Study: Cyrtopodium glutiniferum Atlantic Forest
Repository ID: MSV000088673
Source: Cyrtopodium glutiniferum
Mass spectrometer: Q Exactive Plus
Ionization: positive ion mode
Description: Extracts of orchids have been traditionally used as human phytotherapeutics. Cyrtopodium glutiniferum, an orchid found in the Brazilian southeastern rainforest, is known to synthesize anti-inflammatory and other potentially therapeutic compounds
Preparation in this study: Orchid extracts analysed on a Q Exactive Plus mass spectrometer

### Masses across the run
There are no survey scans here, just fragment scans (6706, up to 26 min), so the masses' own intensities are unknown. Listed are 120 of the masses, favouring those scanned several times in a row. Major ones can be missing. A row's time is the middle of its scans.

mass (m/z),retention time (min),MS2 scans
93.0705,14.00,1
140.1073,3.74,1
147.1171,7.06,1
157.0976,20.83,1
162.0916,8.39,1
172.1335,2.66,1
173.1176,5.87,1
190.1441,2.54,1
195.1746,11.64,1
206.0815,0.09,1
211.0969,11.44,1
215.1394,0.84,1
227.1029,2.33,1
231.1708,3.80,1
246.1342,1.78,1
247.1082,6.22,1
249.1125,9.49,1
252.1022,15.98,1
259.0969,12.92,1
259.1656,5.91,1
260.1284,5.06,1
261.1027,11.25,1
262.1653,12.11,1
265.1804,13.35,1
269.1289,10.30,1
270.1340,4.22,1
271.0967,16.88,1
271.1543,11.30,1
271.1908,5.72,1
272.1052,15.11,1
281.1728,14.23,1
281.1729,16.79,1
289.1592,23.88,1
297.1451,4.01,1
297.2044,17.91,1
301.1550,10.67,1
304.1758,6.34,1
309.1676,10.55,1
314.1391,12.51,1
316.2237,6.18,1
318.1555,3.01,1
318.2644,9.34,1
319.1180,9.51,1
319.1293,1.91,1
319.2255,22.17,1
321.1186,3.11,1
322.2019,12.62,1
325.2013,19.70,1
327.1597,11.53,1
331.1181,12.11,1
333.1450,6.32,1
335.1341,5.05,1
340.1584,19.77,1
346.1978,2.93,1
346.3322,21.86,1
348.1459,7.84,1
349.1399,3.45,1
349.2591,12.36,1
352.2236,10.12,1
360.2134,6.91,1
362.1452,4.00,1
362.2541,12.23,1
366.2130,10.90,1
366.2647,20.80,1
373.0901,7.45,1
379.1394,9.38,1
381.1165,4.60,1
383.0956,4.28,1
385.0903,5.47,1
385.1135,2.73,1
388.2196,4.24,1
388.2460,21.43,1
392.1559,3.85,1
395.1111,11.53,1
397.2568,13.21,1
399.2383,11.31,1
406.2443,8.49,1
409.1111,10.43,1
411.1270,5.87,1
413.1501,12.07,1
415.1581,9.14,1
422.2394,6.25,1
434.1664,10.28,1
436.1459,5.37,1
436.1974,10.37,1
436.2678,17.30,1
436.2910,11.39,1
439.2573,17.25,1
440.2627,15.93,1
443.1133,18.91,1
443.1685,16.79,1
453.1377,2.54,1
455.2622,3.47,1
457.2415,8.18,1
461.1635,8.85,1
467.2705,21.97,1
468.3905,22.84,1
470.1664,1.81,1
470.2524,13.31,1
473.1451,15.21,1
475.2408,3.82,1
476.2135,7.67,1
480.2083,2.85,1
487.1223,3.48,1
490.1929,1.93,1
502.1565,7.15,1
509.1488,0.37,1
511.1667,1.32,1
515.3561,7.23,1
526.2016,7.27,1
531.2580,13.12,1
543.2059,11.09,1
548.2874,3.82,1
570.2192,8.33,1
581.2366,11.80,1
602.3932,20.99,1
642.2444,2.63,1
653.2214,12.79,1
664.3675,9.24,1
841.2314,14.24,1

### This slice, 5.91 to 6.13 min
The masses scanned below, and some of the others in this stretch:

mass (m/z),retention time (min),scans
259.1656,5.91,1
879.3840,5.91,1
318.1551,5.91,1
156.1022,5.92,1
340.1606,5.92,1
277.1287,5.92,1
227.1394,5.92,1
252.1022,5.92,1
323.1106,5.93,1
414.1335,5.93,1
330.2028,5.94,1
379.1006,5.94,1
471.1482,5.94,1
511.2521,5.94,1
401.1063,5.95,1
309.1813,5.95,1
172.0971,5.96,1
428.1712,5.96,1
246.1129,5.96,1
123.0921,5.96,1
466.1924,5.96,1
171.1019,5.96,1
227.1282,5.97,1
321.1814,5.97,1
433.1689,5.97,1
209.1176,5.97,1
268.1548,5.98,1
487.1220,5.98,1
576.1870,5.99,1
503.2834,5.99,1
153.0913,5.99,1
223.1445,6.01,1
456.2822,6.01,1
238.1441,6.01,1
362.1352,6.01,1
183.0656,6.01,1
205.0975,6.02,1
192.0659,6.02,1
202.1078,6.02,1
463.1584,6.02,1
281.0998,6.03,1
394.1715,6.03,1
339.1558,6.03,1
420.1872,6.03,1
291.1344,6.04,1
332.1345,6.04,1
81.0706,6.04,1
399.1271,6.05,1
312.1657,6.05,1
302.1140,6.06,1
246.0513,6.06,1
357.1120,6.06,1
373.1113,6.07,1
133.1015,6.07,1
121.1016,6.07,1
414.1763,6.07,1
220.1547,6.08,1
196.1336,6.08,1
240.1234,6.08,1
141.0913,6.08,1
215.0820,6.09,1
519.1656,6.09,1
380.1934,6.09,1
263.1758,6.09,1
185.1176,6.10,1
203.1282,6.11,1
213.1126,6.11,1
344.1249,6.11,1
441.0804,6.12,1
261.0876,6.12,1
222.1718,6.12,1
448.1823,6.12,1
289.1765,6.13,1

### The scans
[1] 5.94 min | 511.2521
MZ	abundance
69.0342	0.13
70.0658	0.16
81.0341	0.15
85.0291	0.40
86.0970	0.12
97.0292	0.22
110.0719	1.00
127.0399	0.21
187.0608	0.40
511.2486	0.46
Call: Fragments with one fitting formula: 127.0399 C6H7O3+, 110.0719 C5H8N3+, 97.0292 C5H5O2+, 86.0970 C5H12N+, 85.0291 C4H5O2+, 81.0341 C5H5O+, 70.0658 C4H8N+, 69.0342 C4H5O+. Candidate ion formulas, none certain: C22H35N6O8+, score 0.13. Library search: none.

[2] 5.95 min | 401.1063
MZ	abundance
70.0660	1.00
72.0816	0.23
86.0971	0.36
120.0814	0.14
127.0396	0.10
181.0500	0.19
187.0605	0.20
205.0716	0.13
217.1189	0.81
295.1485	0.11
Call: Fragments with one fitting formula: 127.0396 C6H7O3+, 120.0814 C8H10N+, 86.0971 C5H12N+, 72.0816 C4H10N+, 70.0660 C4H8N+. No formula scored well. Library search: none.

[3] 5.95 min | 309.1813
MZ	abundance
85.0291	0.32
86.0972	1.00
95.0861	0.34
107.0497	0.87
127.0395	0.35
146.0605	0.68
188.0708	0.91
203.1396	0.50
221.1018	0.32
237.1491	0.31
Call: Best ion formula, uncertain: C16H25N2O4+. (p = 0.58).
Peak formulas, by exact mass: m/z 237.1491 C14H21O3+; m/z 203.1396 C9H19N2O3+; m/z 146.0605 C9H8NO+; m/z 127.0395 C6H7O3+; m/z 107.0497 C7H7O+; m/z 95.0861 C7H11+; m/z 86.0972 C5H12N+; m/z 85.0291 C4H5O2+

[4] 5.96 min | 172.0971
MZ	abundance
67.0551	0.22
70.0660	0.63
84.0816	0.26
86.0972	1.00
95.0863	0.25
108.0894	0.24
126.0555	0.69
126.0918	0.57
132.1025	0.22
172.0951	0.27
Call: Ion C8H14NO3+, likely [M+H]+ of C8H13NO3; structure open. (p = 0.85).
Peak formulas, by exact mass: m/z 126.0918 C7H12NO+; m/z 126.0555 C6H8NO2+; m/z 95.0863 C7H11+; m/z 86.0972 C5H12N+; m/z 84.0816 C5H10N+; m/z 70.0660 C4H8N+; m/z 67.0551 C5H7+

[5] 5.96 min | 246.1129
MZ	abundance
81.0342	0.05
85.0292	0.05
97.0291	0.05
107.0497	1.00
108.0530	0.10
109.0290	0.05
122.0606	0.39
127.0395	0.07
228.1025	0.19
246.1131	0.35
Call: The ion is C14H16NO3+. (p = 1.00).
Peak formulas, by exact mass: m/z 246.1131 C14H16NO3+ (precursor); m/z 228.1025 C14H14NO2+; m/z 127.0395 C6H7O3+; m/z 122.0606 C7H8NO+; m/z 109.0290 C6H5O2+; m/z 107.0497 C7H7O+; m/z 97.0291 C5H5O2+; m/z 85.0292 C4H5O2+; m/z 81.0342 C5H5O+

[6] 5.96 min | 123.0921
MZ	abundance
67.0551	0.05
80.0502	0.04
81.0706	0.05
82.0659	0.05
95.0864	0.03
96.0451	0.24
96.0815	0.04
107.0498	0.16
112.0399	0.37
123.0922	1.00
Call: Best ion formula, uncertain: C7H11N2+. This spectrum alone may not be enough to confirm it.

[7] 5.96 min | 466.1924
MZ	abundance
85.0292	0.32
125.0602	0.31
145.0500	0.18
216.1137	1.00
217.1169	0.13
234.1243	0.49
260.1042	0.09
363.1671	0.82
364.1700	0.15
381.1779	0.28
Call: Ion C19H32NO12+, likely [M+NH4]+ of C19H28O12; structure open. (p = 0.84).
Peak formulas, by exact mass: m/z 381.1779 C16H29O10+; m/z 363.1671 C16H27O9+; m/z 145.0500 C6H9O4+; m/z 125.0602 C7H9O2+; m/z 85.0292 C4H5O2+
Candidates for C19H28O12 [M+NH4]+, with the chance of each: COc1ccc(OC2OC(CO)C(OC3OC(CO)C(O)C(O)C3O)C(O)C2O)cc1: 0.09; COc1ccccc1OC1OC(COC2OC(CO)C(O)C(O)C2O)C(O)C(O)C1O: 0.03; something else: 0.88

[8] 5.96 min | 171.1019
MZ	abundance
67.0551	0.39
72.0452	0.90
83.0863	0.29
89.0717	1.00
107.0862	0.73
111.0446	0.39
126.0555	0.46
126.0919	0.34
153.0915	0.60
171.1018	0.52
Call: Neutral losses: H2O to 153.0915, CH2O2 + H2O to 107.0862. Fragments with one fitting formula: 126.0919 C7H12NO+, 126.0555 C6H8NO2+, 111.0446 C6H7O2+, 107.0862 C8H11+, 83.0863 C6H11+. No formula scored well. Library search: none.

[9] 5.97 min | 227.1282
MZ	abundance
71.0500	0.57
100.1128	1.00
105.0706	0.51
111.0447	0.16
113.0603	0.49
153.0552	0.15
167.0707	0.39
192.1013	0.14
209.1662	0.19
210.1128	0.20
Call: Ion C12H19O4+, likely [M+H]+ of C12H18O4; structure open. (p = 0.97).
Peak formulas, by exact mass: m/z 167.0707 C9H11O3+; m/z 153.0552 C8H9O3+; m/z 113.0603 C6H9O2+; m/z 111.0447 C6H7O2+; m/z 105.0706 C8H9+; m/z 71.0500 C4H7O+

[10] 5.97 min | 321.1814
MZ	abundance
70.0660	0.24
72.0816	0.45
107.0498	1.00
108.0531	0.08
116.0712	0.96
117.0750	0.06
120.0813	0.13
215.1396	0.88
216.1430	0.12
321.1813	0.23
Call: Ion C17H25N2O4+, likely [M+H]+ of C17H24N2O4; structure open. (p = 0.97). Class: Carboxylic acids and derivatives.
Peak formulas, by exact mass: m/z 321.1813 C17H25N2O4+ (precursor); m/z 215.1396 C10H19N2O3+; m/z 120.0813 C8H10N+; m/z 116.0712 C5H10NO2+; m/z 107.0498 C7H7O+; m/z 72.0816 C4H10N+; m/z 70.0660 C4H8N+
Candidates for C17H24N2O4 [M+H]+, with the chance of each: CC(C)C(NCc1ccccc1O)C(=O)N1CCCC1C(=O)O (in silico): 0.13; something else: 0.87

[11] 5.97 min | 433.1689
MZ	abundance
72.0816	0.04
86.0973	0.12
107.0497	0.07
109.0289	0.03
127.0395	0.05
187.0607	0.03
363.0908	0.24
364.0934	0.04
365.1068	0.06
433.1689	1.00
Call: Neutral losses: C5H8 to 365.1068. Fragments with one fitting formula: 127.0395 C6H7O3+, 109.0289 C6H5O2+, 107.0497 C7H7O+, 86.0973 C5H12N+, 72.0816 C4H10N+. No formula scored well. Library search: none.

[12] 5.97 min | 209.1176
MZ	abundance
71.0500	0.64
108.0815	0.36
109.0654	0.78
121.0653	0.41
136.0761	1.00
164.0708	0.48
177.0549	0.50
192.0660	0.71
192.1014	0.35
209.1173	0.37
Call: The ion is C12H17O3+. (p = 1.00).
Peak formulas, by exact mass: m/z 209.1173 C12H17O3+ (precursor); m/z 121.0653 C8H9O+; m/z 109.0654 C7H9O+; m/z 71.0500 C4H7O+

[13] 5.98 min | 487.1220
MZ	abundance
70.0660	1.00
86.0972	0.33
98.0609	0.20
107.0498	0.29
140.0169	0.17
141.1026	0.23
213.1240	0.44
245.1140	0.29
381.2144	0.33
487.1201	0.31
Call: Appears at about the same time as scan 7, and the two masses fit one molecule, C19H28O12, as [M+NH4]+ there and [M+K]+ here. From this scan alone: Fragments with one fitting formula: 141.1026 C7H13N2O+, 107.0498 C7H7O+, 98.0609 C5H8NO+, 86.0972 C5H12N+, 70.0660 C4H8N+. No formula scored well. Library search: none.

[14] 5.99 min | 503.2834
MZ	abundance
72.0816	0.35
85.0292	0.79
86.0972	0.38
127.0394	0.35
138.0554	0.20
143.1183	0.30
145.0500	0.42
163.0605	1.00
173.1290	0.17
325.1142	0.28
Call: Fragments with one fitting formula: 173.1290 C8H17N2O2+, 145.0500 C6H9O4+, 143.1183 C7H15N2O+, 138.0554 C7H8NO2+, 127.0394 C6H7O3+, 86.0972 C5H12N+, 85.0292 C4H5O2+, 72.0816 C4H10N+. No formula scored well. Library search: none.

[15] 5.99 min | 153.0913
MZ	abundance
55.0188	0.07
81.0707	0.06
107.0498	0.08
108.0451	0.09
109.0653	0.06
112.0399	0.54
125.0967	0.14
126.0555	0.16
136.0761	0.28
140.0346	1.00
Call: The ion is C9H13O2+. Some main peaks are unassigned, so the spectrum may be mixed.

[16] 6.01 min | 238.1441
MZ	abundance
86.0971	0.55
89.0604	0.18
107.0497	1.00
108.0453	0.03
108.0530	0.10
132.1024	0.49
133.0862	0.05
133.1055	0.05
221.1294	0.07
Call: Ion C13H20NO3+, likely [M+H]+ of C13H19NO3; structure open. (p = 0.99).
Peak formulas, by exact mass: m/z 132.1024 C6H14NO2+; m/z 107.0497 C7H7O+; m/z 86.0971 C5H12N+

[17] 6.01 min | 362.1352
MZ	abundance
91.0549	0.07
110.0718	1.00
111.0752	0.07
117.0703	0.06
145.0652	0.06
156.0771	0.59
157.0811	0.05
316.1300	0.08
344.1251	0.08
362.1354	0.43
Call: Ion C17H20N3O6+, likely [M+H]+ of C17H19N3O6; structure open. (p = 1.00). Class: Carboxylic acids and derivatives.
Peak formulas, by exact mass: m/z 362.1354 C17H20N3O6+ (precursor); m/z 344.1251 C17H18N3O5+; m/z 316.1300 C16H18N3O4+; m/z 156.0771 C6H10N3O2+; m/z 145.0652 C10H9O+; m/z 117.0703 C9H9+; m/z 110.0718 C5H8N3+; m/z 91.0549 C7H7+
Candidates for C17H19N3O6 [M+H]+, with the chance of each: O=C(CC(O)(Cc1ccccc1)C(=O)O)NC(Cc1cnc[nH]1)C(=O)O (in silico): 0.15; something else: 0.85

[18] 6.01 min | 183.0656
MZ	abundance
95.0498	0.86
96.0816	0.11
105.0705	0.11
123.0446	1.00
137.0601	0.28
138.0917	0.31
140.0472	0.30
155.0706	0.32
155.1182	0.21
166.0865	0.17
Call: The ion is C9H11O4+. (p = 1.00).
Peak formulas, by exact mass: m/z 155.0706 C8H11O3+; m/z 140.0472 C7H8O3+•; m/z 137.0601 C8H9O2+; m/z 123.0446 C7H7O2+; m/z 105.0705 C8H9+; m/z 95.0498 C6H7O+

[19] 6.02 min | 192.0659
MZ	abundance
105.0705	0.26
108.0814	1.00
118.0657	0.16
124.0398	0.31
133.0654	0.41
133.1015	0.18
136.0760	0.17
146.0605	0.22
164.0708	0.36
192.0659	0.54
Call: The ion is C10H10NO3+. (p = 0.95).
Peak formulas, by exact mass: m/z 192.0659 C10H10NO3+ (precursor); m/z 164.0708 C9H10NO2+; m/z 146.0605 C9H8NO+; m/z 136.0760 C8H10NO+; m/z 133.0654 C9H9O+; m/z 124.0398 C6H6NO2+; m/z 118.0657 C8H8N+; m/z 108.0814 C7H10N+; m/z 105.0705 C8H9+

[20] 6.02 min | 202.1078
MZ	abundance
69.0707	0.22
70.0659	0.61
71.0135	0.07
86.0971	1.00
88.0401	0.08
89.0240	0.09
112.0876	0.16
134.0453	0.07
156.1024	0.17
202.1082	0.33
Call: The ion is C9H16NO4+. (p = 0.99).
Peak formulas, by exact mass: m/z 202.1082 C9H16NO4+ (precursor); m/z 156.1024 C8H14NO2+; m/z 134.0453 C4H8NO4+; m/z 89.0240 C3H5O3+; m/z 88.0401 C3H6NO2+; m/z 86.0971 C5H12N+; m/z 71.0135 C3H3O2+; m/z 70.0659 C4H8N+; m/z 69.0707 C5H9+

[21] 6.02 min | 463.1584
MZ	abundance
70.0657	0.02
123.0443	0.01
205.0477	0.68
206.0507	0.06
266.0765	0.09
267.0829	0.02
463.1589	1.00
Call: Ion C21H28NaO10+, likely [M+Na]+ of C21H28O10; structure open. (p = 0.90).
Peak formulas, by exact mass: m/z 463.1589 C21H28NaO10+ (precursor); m/z 266.0765 C11H15NaO6+•; m/z 205.0477 C9H10NaO4+
Candidates for C21H28O10 [M+Na]+, with the chance of each: COc1cc(C(O)C(CO)Oc2c(OC)cc(C(O)C(O)CO)cc2OC)ccc1O: 0.23; something else: 0.77

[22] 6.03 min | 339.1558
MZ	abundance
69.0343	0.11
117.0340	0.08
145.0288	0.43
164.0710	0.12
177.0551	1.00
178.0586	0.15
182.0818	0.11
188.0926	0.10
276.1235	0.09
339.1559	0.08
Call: Ion C16H23N2O6+, likely [M+NH4]+ of C16H19NO6; structure open. (p = 0.83).
Peak formulas, by exact mass: m/z 339.1559 C16H23N2O6+ (precursor); m/z 188.0926 C8H14NO4+; m/z 182.0818 C9H12NO3+; m/z 177.0551 C10H9O3+; m/z 164.0710 C9H10NO2+; m/z 145.0288 C9H5O2+; m/z 117.0340 C8H5O+; m/z 69.0343 C4H5O+

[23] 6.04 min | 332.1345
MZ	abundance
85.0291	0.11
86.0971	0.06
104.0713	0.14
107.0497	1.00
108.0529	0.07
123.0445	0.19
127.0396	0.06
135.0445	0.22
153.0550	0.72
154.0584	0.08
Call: Ion C14H22NO8+, likely [M+NH4]+ of C14H18O8; structure open. (p = 0.97).
Peak formulas, by exact mass: m/z 153.0550 C8H9O3+; m/z 135.0445 C8H7O2+; m/z 127.0396 C6H7O3+; m/z 123.0445 C7H7O2+; m/z 107.0497 C7H7O+; m/z 85.0291 C4H5O2+

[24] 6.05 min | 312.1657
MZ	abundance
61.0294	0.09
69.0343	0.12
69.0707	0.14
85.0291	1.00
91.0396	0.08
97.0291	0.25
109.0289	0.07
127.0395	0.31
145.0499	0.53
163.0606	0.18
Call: Ion C12H26NO8+, likely [M+NH4]+ of C12H22O8; structure open. (p = 0.98).
Peak formulas, by exact mass: m/z 163.0606 C6H11O5+; m/z 145.0499 C6H9O4+; m/z 127.0395 C6H7O3+; m/z 109.0289 C6H5O2+; m/z 97.0291 C5H5O2+; m/z 91.0396 C3H7O3+; m/z 85.0291 C4H5O2+; m/z 69.0707 C5H9+; m/z 69.0343 C4H5O+; m/z 61.0294 C2H5O2+

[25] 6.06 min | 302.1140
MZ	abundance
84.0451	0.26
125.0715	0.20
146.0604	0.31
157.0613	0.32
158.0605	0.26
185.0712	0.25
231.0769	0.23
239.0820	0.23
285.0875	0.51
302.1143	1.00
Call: The ion is C15H16N3O4+. (p = 0.99).
Peak formulas, by exact mass: m/z 302.1143 C15H16N3O4+ (precursor); m/z 239.0820 C14H11N2O2+; m/z 231.0769 C12H11N2O3+; m/z 185.0712 C11H9N2O+; m/z 158.0605 C10H8NO+; m/z 157.0613 C6H9N2O3+; m/z 146.0604 C9H8NO+; m/z 125.0715 C6H9N2O+; m/z 84.0451 C4H6NO+

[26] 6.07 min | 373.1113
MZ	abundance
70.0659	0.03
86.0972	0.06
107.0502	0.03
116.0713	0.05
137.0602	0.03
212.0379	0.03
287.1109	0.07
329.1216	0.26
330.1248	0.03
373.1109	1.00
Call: Neutral losses: CO2 to 329.1216, C3H2O3 to 287.1109. Fragments with one fitting formula: 116.0713 C5H10NO2+, 107.0502 C7H7O+, 86.0972 C5H12N+, 70.0659 C4H8N+. No formula scored well. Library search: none.

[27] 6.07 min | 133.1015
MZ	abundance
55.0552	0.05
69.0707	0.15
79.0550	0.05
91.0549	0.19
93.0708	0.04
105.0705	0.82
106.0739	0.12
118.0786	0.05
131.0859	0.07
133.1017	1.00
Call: The ion is C10H13+. (p = 1.00).
Peak formulas, by exact mass: m/z 133.1017 C10H13+ (precursor); m/z 105.0705 C8H9+; m/z 93.0708 C7H9+; m/z 91.0549 C7H7+; m/z 79.0550 C6H7+; m/z 69.0707 C5H9+; m/z 55.0552 C4H7+

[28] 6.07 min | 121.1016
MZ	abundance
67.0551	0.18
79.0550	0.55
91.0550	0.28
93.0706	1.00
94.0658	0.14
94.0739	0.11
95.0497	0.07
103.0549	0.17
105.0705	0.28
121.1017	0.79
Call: The ion is C9H13+. (p = 0.96).
Peak formulas, by exact mass: m/z 121.1017 C9H13+ (precursor); m/z 105.0705 C8H9+; m/z 93.0706 C7H9+; m/z 91.0550 C7H7+; m/z 79.0550 C6H7+; m/z 67.0551 C5H7+

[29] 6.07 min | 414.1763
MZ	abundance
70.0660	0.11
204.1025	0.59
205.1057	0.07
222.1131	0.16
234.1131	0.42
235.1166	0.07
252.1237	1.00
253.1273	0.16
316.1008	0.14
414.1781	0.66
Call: Ion C19H28NO9+, likely [M+H]+ of C19H27NO9; structure open. (p = 0.77).
Peak formulas, by exact mass: m/z 414.1781 C19H28NO9+ (precursor); m/z 252.1237 C13H18NO4+; m/z 234.1131 C13H16NO3+; m/z 222.1131 C12H16NO3+; m/z 204.1025 C12H14NO2+; m/z 70.0660 C4H8N+

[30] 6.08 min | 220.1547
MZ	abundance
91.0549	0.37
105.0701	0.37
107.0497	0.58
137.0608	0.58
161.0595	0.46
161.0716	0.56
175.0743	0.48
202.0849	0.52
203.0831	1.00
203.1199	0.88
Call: Best ion formula, uncertain: C10H22NO4+. Another ion of the same compound would help confirm this. Some main peaks are unassigned, so the spectrum may be mixed.

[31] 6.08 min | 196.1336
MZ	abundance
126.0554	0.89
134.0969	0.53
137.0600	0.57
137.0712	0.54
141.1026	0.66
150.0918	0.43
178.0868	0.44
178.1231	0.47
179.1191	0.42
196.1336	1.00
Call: The ion is C11H18NO2+. (p = 0.93).
Peak formulas, by exact mass: m/z 196.1336 C11H18NO2+ (precursor); m/z 178.1231 C11H16NO+; m/z 150.0918 C9H12NO+; m/z 137.0600 C8H9O2+; m/z 134.0969 C9H12N+; m/z 126.0554 C6H8NO2+

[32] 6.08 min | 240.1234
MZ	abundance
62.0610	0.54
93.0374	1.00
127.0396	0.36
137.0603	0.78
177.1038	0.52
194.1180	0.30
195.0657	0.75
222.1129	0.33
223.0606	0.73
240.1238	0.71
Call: Ion C12H18NO4+, likely [M+H]+ of C12H17NO4; structure open. (p = 0.75).
Peak formulas, by exact mass: m/z 240.1238 C12H18NO4+ (precursor); m/z 222.1129 C12H16NO3+; m/z 195.0657 C10H11O4+; m/z 194.1180 C11H16NO2+; m/z 137.0603 C8H9O2+; m/z 127.0396 C6H7O3+; m/z 62.0610 C2H8NO+

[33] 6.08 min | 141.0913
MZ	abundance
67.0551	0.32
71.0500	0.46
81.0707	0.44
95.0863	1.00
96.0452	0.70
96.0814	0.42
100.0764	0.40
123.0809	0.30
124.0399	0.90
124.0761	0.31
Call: Neutral losses: H2O to 123.0809, CH2O2 to 95.0863, C2H4O2 to 81.0707. Fragments with one fitting formula: 123.0809 C8H11O+, 100.0764 C5H10NO+, 96.0814 C6H10N+, 96.0452 C5H6NO+, 95.0863 C7H11+, 81.0707 C6H9+, 71.0500 C4H7O+. No formula scored well. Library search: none.

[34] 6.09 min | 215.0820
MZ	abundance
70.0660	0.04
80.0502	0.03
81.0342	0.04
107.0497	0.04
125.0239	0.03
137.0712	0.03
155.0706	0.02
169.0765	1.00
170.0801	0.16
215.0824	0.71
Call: Ion C12H11N2O2+, likely [M+H]+ of C12H10N2O2; structure open. (p = 0.83).
Peak formulas, by exact mass: m/z 215.0824 C12H11N2O2+ (precursor); m/z 169.0765 C11H9N2+; m/z 107.0497 C7H7O+
Candidates for C12H10N2O2 [M+H]+, with the chance of each: 4,9-dihydro-3H-pyrido[3,4-b]indole-3-carboxylic acid, O=C(O)C1Cc2c([nH]c3ccccc23)C=N1: 0.29; something else: 0.71

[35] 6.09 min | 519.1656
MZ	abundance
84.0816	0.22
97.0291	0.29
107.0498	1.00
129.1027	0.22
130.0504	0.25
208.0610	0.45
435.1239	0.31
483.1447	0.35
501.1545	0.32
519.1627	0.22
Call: Best ion formula, uncertain: C21H31N2O11S+. (p = 0.59).
Peak formulas, by exact mass: m/z 519.1627 C21H31N2O11S+ (precursor); m/z 483.1447 C21H27N2O9S+; m/z 435.1239 C20H23N2O7S+; m/z 208.0610 C10H10NO4+; m/z 130.0504 C5H8NO3+; m/z 129.1027 C6H13N2O+; m/z 107.0498 C7H7O+; m/z 97.0291 C5H5O2+; m/z 84.0816 C5H10N+

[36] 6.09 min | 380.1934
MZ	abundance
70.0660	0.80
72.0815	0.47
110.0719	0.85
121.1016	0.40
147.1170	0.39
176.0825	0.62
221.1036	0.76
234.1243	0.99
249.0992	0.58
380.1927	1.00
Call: Ion C17H26N5O5+, likely [M+H]+ of C17H25N5O5; structure open. (p = 0.84). Class: Polypeptides.
Peak formulas, by exact mass: m/z 380.1927 C17H26N5O5+ (precursor); m/z 249.0992 C11H13N4O3+; m/z 234.1243 C12H16N3O2+; m/z 221.1036 C10H13N4O2+; m/z 176.0825 C9H10N3O+; m/z 147.1170 C11H15+; m/z 121.1016 C9H13+; m/z 110.0719 C5H8N3+; m/z 72.0815 C4H10N+; m/z 70.0660 C4H8N+

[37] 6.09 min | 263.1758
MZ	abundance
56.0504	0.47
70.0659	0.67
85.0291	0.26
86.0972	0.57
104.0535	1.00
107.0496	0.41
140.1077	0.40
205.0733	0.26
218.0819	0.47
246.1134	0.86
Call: Fragments with one fitting formula: 140.1077 C8H14NO+, 107.0496 C7H7O+, 86.0972 C5H12N+, 85.0291 C4H5O2+, 70.0659 C4H8N+. No formula scored well. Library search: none.

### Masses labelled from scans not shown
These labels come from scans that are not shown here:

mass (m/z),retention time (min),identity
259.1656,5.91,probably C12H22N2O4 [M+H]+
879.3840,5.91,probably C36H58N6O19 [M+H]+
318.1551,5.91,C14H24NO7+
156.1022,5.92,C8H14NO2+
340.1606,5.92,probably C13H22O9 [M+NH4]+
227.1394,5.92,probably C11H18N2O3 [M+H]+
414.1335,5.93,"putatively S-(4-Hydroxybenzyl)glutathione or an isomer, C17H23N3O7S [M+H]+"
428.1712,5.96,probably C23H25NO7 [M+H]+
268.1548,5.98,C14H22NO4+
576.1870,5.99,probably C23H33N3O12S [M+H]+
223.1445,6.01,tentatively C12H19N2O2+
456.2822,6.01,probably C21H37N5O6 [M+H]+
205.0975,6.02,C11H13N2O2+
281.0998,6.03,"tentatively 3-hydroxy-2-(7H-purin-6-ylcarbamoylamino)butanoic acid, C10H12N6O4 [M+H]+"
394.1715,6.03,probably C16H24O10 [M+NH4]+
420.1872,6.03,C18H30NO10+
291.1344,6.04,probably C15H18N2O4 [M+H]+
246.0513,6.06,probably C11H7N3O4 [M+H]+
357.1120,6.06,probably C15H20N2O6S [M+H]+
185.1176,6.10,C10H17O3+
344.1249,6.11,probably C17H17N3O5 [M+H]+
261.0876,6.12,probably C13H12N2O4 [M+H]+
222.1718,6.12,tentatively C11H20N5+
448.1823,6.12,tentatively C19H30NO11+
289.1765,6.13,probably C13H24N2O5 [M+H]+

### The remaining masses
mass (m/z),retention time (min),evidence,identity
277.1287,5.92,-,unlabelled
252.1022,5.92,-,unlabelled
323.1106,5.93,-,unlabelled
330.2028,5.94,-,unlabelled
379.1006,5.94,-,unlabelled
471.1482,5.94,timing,probably [M+Na]+ of the molecule that gives 466.1924 (C19H28O12)
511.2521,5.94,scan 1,unlabelled
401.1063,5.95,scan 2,unlabelled
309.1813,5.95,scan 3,tentatively C16H25N2O4+
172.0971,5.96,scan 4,probably C8H13NO3 [M+H]+
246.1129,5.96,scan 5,C14H16NO3+
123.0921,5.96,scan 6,tentatively C7H11N2+
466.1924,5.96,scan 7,probably C19H28O12 [M+NH4]+
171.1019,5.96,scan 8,unlabelled
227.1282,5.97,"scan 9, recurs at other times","probably C12H18O4 [M+H]+ (perhaps background, or a peak's tail)"
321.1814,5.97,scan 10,probably C17H24N2O4 [M+H]+
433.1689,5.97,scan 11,unlabelled
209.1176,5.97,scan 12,C12H17O3+
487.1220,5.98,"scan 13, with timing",probably [M+K]+ of the molecule that gives 466.1924 (C19H28O12)
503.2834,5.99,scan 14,unlabelled
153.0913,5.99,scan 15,probably C9H13O2+ (the spectrum may be mixed)
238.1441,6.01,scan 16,probably C13H19NO3 [M+H]+
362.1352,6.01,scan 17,probably C17H19N3O6 [M+H]+
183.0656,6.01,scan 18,C9H11O4+
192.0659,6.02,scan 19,C10H10NO3+
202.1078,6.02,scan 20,C9H16NO4+
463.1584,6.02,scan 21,probably C21H28O10 [M+Na]+
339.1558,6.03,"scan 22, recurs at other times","probably C16H19NO6 [M+NH4]+ (perhaps background, or a peak's tail)"
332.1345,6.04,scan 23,probably C14H18O8 [M+NH4]+
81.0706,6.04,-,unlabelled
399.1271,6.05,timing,probably [M+Na]+ of the molecule that gives 394.1715 (C16H24O10)
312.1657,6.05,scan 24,probably C12H22O8 [M+NH4]+
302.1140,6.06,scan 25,C15H16N3O4+
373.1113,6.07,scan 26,unlabelled
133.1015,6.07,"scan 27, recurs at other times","C10H13+ (perhaps background, or a peak's tail)"
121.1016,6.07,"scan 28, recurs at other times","C9H13+ (perhaps background, or a peak's tail)"
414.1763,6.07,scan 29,probably C19H27NO9 [M+H]+
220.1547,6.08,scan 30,tentatively C10H22NO4+ (the spectrum may be mixed)
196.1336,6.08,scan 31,C11H18NO2+
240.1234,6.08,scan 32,probably C12H17NO4 [M+H]+
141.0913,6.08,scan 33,unlabelled
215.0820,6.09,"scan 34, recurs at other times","probably C12H10N2O2 [M+H]+ (perhaps background, or a peak's tail)"
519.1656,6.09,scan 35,tentatively C21H31N2O11S+
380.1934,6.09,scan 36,probably C17H25N5O5 [M+H]+
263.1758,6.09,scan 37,unlabelled
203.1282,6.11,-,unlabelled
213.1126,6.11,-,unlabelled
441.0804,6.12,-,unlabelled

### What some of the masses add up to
- At 5.96 min, 3 masses probably come from one molecule, C19H28O12: 466.1924 [M+NH4]+, 471.1482 [M+Na]+ and 487.1220 [M+K]+.
- At 6.03 min, 2 masses probably come from one molecule, C16H24O10: 394.1715 [M+NH4]+ and 399.1271 [M+Na]+.